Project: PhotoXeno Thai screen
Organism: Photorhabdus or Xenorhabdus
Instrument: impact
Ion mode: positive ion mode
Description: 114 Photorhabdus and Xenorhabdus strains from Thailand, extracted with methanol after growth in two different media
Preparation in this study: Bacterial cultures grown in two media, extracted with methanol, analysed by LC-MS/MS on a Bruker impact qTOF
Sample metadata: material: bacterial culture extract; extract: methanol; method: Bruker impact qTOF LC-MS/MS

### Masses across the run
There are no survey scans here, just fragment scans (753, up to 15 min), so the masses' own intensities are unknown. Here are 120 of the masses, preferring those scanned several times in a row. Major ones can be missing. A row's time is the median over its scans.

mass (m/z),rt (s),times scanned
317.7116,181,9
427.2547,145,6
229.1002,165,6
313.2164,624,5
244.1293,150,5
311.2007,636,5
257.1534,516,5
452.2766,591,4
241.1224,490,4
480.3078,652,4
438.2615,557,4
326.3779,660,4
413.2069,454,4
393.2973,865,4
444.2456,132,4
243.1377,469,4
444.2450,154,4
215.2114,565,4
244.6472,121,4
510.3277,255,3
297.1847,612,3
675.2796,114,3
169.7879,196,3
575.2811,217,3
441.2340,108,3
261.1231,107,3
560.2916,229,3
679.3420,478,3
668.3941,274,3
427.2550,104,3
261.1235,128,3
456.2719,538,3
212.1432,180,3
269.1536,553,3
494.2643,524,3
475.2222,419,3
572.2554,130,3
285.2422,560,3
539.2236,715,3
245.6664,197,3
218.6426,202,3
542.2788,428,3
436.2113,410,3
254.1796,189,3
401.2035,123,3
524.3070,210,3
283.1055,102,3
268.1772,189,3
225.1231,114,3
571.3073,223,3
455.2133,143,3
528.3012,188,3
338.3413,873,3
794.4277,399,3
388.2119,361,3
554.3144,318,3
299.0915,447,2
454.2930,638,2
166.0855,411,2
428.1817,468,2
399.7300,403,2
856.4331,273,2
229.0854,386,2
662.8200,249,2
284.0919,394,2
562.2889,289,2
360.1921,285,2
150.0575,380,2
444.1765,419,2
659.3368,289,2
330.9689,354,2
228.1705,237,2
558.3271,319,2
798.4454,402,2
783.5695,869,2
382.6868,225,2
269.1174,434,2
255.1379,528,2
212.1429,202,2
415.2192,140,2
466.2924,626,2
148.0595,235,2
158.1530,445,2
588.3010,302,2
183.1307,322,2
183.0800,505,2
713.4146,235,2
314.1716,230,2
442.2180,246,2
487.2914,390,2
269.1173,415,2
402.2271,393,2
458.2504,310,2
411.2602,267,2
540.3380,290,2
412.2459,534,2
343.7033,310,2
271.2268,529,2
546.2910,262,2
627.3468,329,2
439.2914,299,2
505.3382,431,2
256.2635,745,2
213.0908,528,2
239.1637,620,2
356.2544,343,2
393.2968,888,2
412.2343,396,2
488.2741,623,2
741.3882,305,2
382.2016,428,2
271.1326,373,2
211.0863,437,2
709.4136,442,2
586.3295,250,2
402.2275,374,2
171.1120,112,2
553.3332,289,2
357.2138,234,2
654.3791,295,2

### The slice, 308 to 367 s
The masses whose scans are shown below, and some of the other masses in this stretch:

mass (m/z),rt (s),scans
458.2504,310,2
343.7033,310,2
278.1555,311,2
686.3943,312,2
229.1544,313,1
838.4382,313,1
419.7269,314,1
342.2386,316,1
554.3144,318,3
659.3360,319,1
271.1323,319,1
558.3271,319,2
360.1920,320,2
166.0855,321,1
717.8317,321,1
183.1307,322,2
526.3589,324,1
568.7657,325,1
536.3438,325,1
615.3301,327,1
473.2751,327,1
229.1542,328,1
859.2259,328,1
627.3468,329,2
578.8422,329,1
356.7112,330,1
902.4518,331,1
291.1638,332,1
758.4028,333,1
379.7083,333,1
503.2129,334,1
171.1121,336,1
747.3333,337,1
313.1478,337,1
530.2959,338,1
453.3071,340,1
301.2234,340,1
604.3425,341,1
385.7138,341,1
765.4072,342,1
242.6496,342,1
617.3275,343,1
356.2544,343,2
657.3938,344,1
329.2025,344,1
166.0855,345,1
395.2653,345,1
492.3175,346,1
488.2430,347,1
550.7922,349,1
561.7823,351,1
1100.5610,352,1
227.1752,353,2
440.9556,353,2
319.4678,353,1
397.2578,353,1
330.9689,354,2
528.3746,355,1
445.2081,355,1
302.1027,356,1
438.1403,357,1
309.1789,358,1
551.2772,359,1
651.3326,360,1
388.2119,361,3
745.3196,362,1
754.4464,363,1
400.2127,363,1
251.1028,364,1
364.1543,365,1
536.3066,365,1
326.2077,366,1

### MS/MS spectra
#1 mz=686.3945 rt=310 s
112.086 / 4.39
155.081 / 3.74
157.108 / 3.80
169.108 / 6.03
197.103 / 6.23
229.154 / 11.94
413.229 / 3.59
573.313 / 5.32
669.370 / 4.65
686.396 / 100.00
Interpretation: Neutral losses: NH3 to 669.370. [M+H]+ of C33H51N9O7; a weak lead is CCC(C)C(NC(=O)C1CCCN1C(=O)C(Cc1ccccc1)NC(=O)C1CCCN1C(=O)CNC(=O)C(N)CCCNC(=N)N)C(=O)O or something close to it. Class: Polypeptides.

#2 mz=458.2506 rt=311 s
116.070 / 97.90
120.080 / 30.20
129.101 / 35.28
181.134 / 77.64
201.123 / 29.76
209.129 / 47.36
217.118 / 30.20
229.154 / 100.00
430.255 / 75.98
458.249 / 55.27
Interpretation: Neutral losses: CO to 430.255. Tentative composition C22H32N7O4+. This scan alone may not settle the call.

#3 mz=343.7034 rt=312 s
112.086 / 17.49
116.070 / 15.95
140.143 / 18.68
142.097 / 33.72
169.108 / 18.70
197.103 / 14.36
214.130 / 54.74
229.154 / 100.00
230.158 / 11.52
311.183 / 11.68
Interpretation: Fragments with one fitting formula: 140.143 C9H18N+, 116.070 C5H10NO2+. No confident formula. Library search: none.

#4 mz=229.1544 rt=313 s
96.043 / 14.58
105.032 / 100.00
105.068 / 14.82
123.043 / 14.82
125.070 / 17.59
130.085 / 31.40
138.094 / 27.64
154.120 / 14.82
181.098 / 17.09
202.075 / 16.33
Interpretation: Neutral losses: C3H9NO2 to 138.094. Candidate ion formulas, none certain: C11H21N2O3+, score 0.14. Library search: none.

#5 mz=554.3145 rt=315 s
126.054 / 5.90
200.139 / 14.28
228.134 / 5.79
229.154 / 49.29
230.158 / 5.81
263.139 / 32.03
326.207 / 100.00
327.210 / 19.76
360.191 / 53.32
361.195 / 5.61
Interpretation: Ion C26H44N5O8+, likely [M+H]+ of C26H43N5O8; structure open. Class: Polypeptides. This scan alone may not settle the call.
Possible structures for C26H43N5O8 [M+H]+ (probability): CCC(C)C(NC(=O)C1CCCN1C(=O)C1CCCN1C(=O)C(NC(=O)C(N)CC(=O)O)C(C)CC)C(=O)O (in silico): 7% | CCC(C)C(NC(=O)C(N)CC(=O)O)C(=O)N1CCCC1C(=O)N1CCCC1C(=O)NC(CC(C)C)C(=O)O (in silico): 3% | something else: 90%

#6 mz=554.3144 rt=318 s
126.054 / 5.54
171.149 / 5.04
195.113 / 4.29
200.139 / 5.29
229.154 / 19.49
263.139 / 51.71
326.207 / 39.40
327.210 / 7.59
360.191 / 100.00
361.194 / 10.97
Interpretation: Ion C26H44N5O8+, likely [M+H]+ of C26H43N5O8; structure open. Class: Polypeptides. This scan alone may not settle the call.
Possible structures for C26H43N5O8 [M+H]+ (probability): CCC(C)C(NC(=O)C1CCCN1C(=O)C1CCCN1C(=O)C(NC(=O)C(N)CC(=O)O)C(C)CC)C(=O)O (in silico): 7% | CCC(C)C(NC(=O)C(N)CC(=O)O)C(=O)N1CCCC1C(=O)N1CCCC1C(=O)NC(CC(C)C)C(=O)O (in silico): 3% | something else: 90%

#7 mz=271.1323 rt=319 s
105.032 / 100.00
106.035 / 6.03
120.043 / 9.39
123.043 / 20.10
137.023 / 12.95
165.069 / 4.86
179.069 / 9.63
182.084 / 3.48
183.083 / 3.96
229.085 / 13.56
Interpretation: Neutral losses: C3H6 to 229.085. Tentative composition C15H20NaO3+.

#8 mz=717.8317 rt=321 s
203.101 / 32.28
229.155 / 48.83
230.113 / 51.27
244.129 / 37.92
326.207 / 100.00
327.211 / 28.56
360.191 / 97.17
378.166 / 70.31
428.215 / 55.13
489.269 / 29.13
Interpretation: No confident formula. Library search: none.

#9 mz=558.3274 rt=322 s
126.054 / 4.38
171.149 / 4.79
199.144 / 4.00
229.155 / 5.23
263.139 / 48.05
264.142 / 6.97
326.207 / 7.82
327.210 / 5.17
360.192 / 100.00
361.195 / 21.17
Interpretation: Fragment formulas: 360.192 C19H26N3O4+, 229.155 C11H21N2O3+. [M+H]+ of C29H43N5O6; a weak lead is CC(C)C(N)C(=O)NC(C(=O)N1CCCC1C(=O)N1CCCC1C(=O)NC(Cc1ccccc1)C(=O)O)C(C)C or something close to it. Class: Polypeptides.

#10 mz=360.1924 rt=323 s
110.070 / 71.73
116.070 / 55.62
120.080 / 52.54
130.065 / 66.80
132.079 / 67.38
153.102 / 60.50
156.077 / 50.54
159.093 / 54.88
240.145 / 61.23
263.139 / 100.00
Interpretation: Fragments with one fitting formula: 116.070 C5H10NO2+. No confident formula. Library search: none.

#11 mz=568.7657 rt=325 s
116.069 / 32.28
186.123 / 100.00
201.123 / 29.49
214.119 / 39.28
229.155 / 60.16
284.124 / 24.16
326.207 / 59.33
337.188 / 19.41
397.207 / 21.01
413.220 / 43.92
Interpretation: Fragments with one fitting formula: 116.069 C5H10NO2+. No confident formula. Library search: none.

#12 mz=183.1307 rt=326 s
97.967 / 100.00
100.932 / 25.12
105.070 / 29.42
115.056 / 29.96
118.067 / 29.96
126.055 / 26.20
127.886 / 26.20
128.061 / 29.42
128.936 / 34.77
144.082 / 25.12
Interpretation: No confident formula. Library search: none.

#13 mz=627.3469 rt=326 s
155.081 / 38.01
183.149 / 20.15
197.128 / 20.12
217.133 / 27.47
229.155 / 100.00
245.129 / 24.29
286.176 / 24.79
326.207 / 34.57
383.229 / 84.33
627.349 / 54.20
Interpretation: Ion C32H47N6O7+, likely [M+H]+ of C32H46N6O7; structure open. Class: Polypeptides.
Possible structures for C32H46N6O7 [M+H]+ (probability): Isoleucine, L-prolyl-phenylalanyl-prolylglycyl-prolyl-, CCC(C)C(NC(=O)C1CCCN1C(=O)CNC(=O)C1CCCN1C(=O)C(Cc1ccccc1)NC(=O)C1CCCN1)C(=O)O: 20% | CC(C)CC(NC(=O)C1CCCN1C(=O)CNC(=O)C1CCCN1C(=O)C(N)Cc1ccccc1)C(=O)N1CCCC1C(=O)O (in silico): 4% | something else: 76%

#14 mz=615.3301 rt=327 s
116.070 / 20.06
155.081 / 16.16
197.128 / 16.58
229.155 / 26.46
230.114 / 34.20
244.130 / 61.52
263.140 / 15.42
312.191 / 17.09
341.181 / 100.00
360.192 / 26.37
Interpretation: Fragments with one fitting formula: 116.070 C5H10NO2+. No confident formula. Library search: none.

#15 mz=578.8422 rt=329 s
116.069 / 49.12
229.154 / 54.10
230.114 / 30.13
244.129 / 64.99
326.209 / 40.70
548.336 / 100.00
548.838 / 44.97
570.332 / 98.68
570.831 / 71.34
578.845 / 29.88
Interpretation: Fragments with one fitting formula: 116.069 C5H10NO2+. No confident formula. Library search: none.

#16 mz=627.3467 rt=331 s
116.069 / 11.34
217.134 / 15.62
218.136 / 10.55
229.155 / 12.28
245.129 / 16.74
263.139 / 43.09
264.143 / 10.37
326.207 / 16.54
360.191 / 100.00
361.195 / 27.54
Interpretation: Ion C32H47N6O7+, likely [M+H]+ of C32H46N6O7; structure open. Class: Polypeptides.

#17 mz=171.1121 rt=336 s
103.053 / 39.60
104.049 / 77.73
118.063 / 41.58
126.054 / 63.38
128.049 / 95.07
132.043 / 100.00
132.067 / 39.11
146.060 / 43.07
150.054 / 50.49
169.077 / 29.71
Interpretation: Neutral losses: C2H7N to 126.054. Tentative composition C8H15N2O2+. The call may need more than this one scan. Much of the strong signal is not assigned to this ion.

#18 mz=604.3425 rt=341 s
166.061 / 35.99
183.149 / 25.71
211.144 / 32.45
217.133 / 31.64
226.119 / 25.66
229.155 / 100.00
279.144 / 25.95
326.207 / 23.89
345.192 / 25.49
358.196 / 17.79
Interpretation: Assigned product ions: 211.144 C11H19N2O2+, 166.061 C7H8N3O2+. Ion C29H46N7O7+, likely [M+H]+ of C29H45N7O7; structure open. Class: Polypeptides.

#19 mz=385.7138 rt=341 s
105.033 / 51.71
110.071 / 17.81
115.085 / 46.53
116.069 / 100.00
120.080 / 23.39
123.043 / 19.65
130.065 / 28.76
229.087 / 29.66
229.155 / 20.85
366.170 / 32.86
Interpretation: Fragments with one fitting formula: 116.069 C5H10NO2+, 115.085 C5H11N2O+. No confident formula. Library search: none.

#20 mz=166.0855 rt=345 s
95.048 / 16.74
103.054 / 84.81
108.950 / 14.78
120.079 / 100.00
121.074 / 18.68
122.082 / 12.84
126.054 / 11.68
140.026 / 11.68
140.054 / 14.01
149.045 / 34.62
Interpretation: Ion C9H12NO2+, likely [M+H]+ of C9H11NO2; structure open.
Possible structures for C9H11NO2 [M+H]+ (probability): Atrolactamide, CC(O)(C(N)=O)c1ccccc1: 26% | Phenylalanine, NC(Cc1ccccc1)C(=O)O: 6% | something else: 68%

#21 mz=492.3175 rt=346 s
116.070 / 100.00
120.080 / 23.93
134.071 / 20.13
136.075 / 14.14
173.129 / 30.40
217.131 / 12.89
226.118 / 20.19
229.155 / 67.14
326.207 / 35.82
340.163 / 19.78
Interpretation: Fragments with one fitting formula: 116.070 C5H10NO2+. Candidate ion formulas, none certain: C30H42N3O3+, score 0.09. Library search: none.

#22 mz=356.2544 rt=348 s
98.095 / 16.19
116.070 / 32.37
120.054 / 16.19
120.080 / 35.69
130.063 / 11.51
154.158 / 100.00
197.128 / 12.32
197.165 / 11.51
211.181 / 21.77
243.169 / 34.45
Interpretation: Fragments with one fitting formula: 154.158 C10H20N+, 116.070 C5H10NO2+, 98.095 C6H12N+. No confident formula. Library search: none.

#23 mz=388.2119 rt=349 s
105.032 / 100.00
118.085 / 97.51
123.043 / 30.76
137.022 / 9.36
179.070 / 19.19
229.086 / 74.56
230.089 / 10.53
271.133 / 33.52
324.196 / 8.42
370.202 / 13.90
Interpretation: Neutral losses: H2O to 370.202. Candidate ion formulas, none certain: C19H34NO5S+, score 0.70. If right, neutral C19H33NO5S, [M+H]+. Under C19H34NO5S+: assigned ions: 271.133 C14H23O3S+, 229.086 C11H17O3S+, 118.085 C5H12NO2+, 105.032 C7H5O+. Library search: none.

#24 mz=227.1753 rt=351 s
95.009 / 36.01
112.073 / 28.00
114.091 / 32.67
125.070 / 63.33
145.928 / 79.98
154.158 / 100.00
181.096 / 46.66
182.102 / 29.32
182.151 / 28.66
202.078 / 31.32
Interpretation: Ion formula C12H23N2O2+; adduct and structure open. This scan alone may not settle the call. Much of the strong signal is not assigned to this ion.

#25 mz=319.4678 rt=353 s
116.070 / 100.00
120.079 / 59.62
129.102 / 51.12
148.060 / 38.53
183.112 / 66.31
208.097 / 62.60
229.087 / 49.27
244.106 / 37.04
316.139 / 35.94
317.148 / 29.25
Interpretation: Fragments with one fitting formula: 116.070 C5H10NO2+. No confident formula. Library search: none.

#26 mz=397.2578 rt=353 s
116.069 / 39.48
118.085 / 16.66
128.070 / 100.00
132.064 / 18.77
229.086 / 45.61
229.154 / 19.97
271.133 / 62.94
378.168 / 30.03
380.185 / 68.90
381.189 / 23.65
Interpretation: Fragments with one fitting formula: 132.064 C5H10NO3+, 118.085 C5H12NO2+, 116.069 C5H10NO2+. No confident formula. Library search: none.

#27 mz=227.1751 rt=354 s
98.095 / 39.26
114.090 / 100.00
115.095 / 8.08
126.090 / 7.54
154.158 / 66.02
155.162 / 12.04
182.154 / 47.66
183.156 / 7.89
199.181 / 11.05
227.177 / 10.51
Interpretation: Peaks explained: 182.154 C11H20NO+, 154.158 C10H20N+, 114.090 C6H12NO+. Ion formula C12H23N2O2+; adduct and structure open. Class: Carboxylic acids and derivatives.

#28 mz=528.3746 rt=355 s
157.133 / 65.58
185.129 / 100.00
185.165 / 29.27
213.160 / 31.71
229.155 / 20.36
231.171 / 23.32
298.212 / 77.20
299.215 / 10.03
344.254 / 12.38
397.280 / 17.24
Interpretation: Fragment formulas: 298.212 C15H28N3O3+, 185.129 C9H17N2O2+, 157.133 C8H17N2O+. Ion C26H50N5O6+, likely [M+H]+ of C26H49N5O6; structure open.

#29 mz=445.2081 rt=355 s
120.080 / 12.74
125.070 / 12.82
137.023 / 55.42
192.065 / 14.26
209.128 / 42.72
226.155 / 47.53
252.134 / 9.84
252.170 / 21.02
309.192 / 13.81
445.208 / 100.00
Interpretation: Candidate ion formulas, none certain: C19H33N4O6S+, score 0.09. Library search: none.

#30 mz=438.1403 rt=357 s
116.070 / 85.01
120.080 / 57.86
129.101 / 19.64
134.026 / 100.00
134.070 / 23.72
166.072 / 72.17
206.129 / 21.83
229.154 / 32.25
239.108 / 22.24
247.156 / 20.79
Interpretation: Fragments with one fitting formula: 116.070 C5H10NO2+. No confident formula. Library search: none.

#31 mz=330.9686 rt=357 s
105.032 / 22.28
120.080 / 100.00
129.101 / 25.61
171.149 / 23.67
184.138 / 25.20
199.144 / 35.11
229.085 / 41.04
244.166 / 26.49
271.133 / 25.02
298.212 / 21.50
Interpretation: No confident formula. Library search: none.

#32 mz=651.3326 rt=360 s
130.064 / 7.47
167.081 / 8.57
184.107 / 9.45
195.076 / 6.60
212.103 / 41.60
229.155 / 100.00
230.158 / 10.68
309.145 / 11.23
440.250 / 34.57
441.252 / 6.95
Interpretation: Ion C30H47N6O10+, likely [M+H]+ of C30H46N6O10; structure open.

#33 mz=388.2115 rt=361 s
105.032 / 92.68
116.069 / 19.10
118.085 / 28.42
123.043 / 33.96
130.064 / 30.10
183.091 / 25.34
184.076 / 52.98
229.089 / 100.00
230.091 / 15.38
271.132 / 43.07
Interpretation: Fragments with one fitting formula: 118.085 C5H12NO2+, 116.069 C5H10NO2+. No confident formula. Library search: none.

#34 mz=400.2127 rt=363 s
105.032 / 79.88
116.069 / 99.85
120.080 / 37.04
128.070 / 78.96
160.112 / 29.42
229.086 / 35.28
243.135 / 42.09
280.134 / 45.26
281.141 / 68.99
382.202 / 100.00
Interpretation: Neutral losses: H2O to 382.202. Fragments with one fitting formula: 116.069 C5H10NO2+. Candidate ion formulas, none certain: C23H30NO5+, score 0.57. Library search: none.

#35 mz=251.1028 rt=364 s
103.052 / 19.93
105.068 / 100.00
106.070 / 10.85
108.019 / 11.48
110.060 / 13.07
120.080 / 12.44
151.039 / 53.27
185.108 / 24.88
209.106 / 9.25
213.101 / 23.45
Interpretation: Candidate ion formulas, none certain: C12H15N2O4+, score 0.11. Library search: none.

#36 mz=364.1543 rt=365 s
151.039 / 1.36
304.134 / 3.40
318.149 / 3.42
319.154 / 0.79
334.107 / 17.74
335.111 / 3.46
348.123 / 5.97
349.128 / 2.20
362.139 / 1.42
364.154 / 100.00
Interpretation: Neutral losses: CH2O2 to 318.149, C2H4O2 to 304.134. Candidate ion formulas, none certain: C22H22NO4+, score 0.45. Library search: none.

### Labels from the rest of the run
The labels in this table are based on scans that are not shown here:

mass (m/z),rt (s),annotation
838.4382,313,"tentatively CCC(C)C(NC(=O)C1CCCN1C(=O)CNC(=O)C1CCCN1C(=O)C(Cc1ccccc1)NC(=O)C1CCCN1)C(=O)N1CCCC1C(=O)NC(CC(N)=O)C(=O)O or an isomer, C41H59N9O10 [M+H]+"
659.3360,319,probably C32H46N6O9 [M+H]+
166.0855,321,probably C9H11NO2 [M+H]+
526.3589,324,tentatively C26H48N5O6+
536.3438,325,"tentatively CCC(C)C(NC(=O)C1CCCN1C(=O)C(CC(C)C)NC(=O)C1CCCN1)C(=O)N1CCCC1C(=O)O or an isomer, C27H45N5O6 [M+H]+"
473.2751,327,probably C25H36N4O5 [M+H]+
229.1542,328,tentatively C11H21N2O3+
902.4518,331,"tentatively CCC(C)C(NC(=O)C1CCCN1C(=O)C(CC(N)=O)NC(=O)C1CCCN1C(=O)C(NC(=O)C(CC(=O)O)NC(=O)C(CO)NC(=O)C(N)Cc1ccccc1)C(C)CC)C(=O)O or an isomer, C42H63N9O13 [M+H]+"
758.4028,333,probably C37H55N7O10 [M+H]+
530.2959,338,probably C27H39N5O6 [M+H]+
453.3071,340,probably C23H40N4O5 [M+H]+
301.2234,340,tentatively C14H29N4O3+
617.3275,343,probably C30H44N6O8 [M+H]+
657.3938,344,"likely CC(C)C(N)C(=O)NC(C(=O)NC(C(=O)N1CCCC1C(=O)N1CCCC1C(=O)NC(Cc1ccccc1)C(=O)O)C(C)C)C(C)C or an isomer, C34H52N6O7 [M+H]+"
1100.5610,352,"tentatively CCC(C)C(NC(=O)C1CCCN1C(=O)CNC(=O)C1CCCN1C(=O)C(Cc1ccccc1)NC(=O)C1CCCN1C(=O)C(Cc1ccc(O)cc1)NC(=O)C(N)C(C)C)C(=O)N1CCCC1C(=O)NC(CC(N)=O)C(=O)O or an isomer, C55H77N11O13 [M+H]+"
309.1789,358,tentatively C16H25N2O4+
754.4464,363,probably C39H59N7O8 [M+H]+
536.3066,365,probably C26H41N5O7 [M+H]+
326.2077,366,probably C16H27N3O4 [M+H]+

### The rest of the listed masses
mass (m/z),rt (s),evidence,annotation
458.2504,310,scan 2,tentatively C22H32N7O4+
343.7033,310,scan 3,unassigned
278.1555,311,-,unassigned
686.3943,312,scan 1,"tentatively CCC(C)C(NC(=O)C1CCCN1C(=O)C(Cc1ccccc1)NC(=O)C1CCCN1C(=O)CNC(=O)C(N)CCCNC(=N)N)C(=O)O or an isomer, C33H51N9O7 [M+H]+"
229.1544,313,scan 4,unassigned
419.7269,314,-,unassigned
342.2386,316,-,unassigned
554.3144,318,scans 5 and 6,probably C26H43N5O8 [M+H]+
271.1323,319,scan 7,tentatively C15H20NaO3+
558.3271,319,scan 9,"tentatively CC(C)C(N)C(=O)NC(C(=O)N1CCCC1C(=O)N1CCCC1C(=O)NC(Cc1ccccc1)C(=O)O)C(C)C or an isomer, C29H43N5O6 [M+H]+"
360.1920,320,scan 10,unassigned
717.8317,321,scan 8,unassigned
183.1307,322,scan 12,unassigned
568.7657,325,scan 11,unassigned
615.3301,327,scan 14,unassigned
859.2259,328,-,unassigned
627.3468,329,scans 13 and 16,probably C32H46N6O7 [M+H]+
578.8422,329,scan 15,unassigned
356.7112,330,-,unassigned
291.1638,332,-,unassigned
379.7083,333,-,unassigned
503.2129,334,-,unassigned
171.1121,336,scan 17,tentatively C8H15N2O2+ (the spectrum may be mixed)
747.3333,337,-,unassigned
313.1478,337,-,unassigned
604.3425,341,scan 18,probably C29H45N7O7 [M+H]+
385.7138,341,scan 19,unassigned
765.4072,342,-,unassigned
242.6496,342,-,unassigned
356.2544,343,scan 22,unassigned
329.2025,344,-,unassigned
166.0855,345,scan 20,probably C9H11NO2 [M+H]+
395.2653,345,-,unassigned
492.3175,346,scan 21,unassigned
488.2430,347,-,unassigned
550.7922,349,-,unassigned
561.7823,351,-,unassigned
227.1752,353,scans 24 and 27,probably C12H23N2O2+ (the spectrum may be mixed)
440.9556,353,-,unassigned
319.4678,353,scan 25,unassigned
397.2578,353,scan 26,unassigned
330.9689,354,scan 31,unassigned
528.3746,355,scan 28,probably C26H49N5O6 [M+H]+
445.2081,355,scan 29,unassigned
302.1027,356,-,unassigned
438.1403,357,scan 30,unassigned
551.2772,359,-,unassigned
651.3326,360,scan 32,probably C30H46N6O10 [M+H]+
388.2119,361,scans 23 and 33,unassigned
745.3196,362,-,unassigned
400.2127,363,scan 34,unassigned
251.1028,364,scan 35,unassigned
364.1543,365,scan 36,unassigned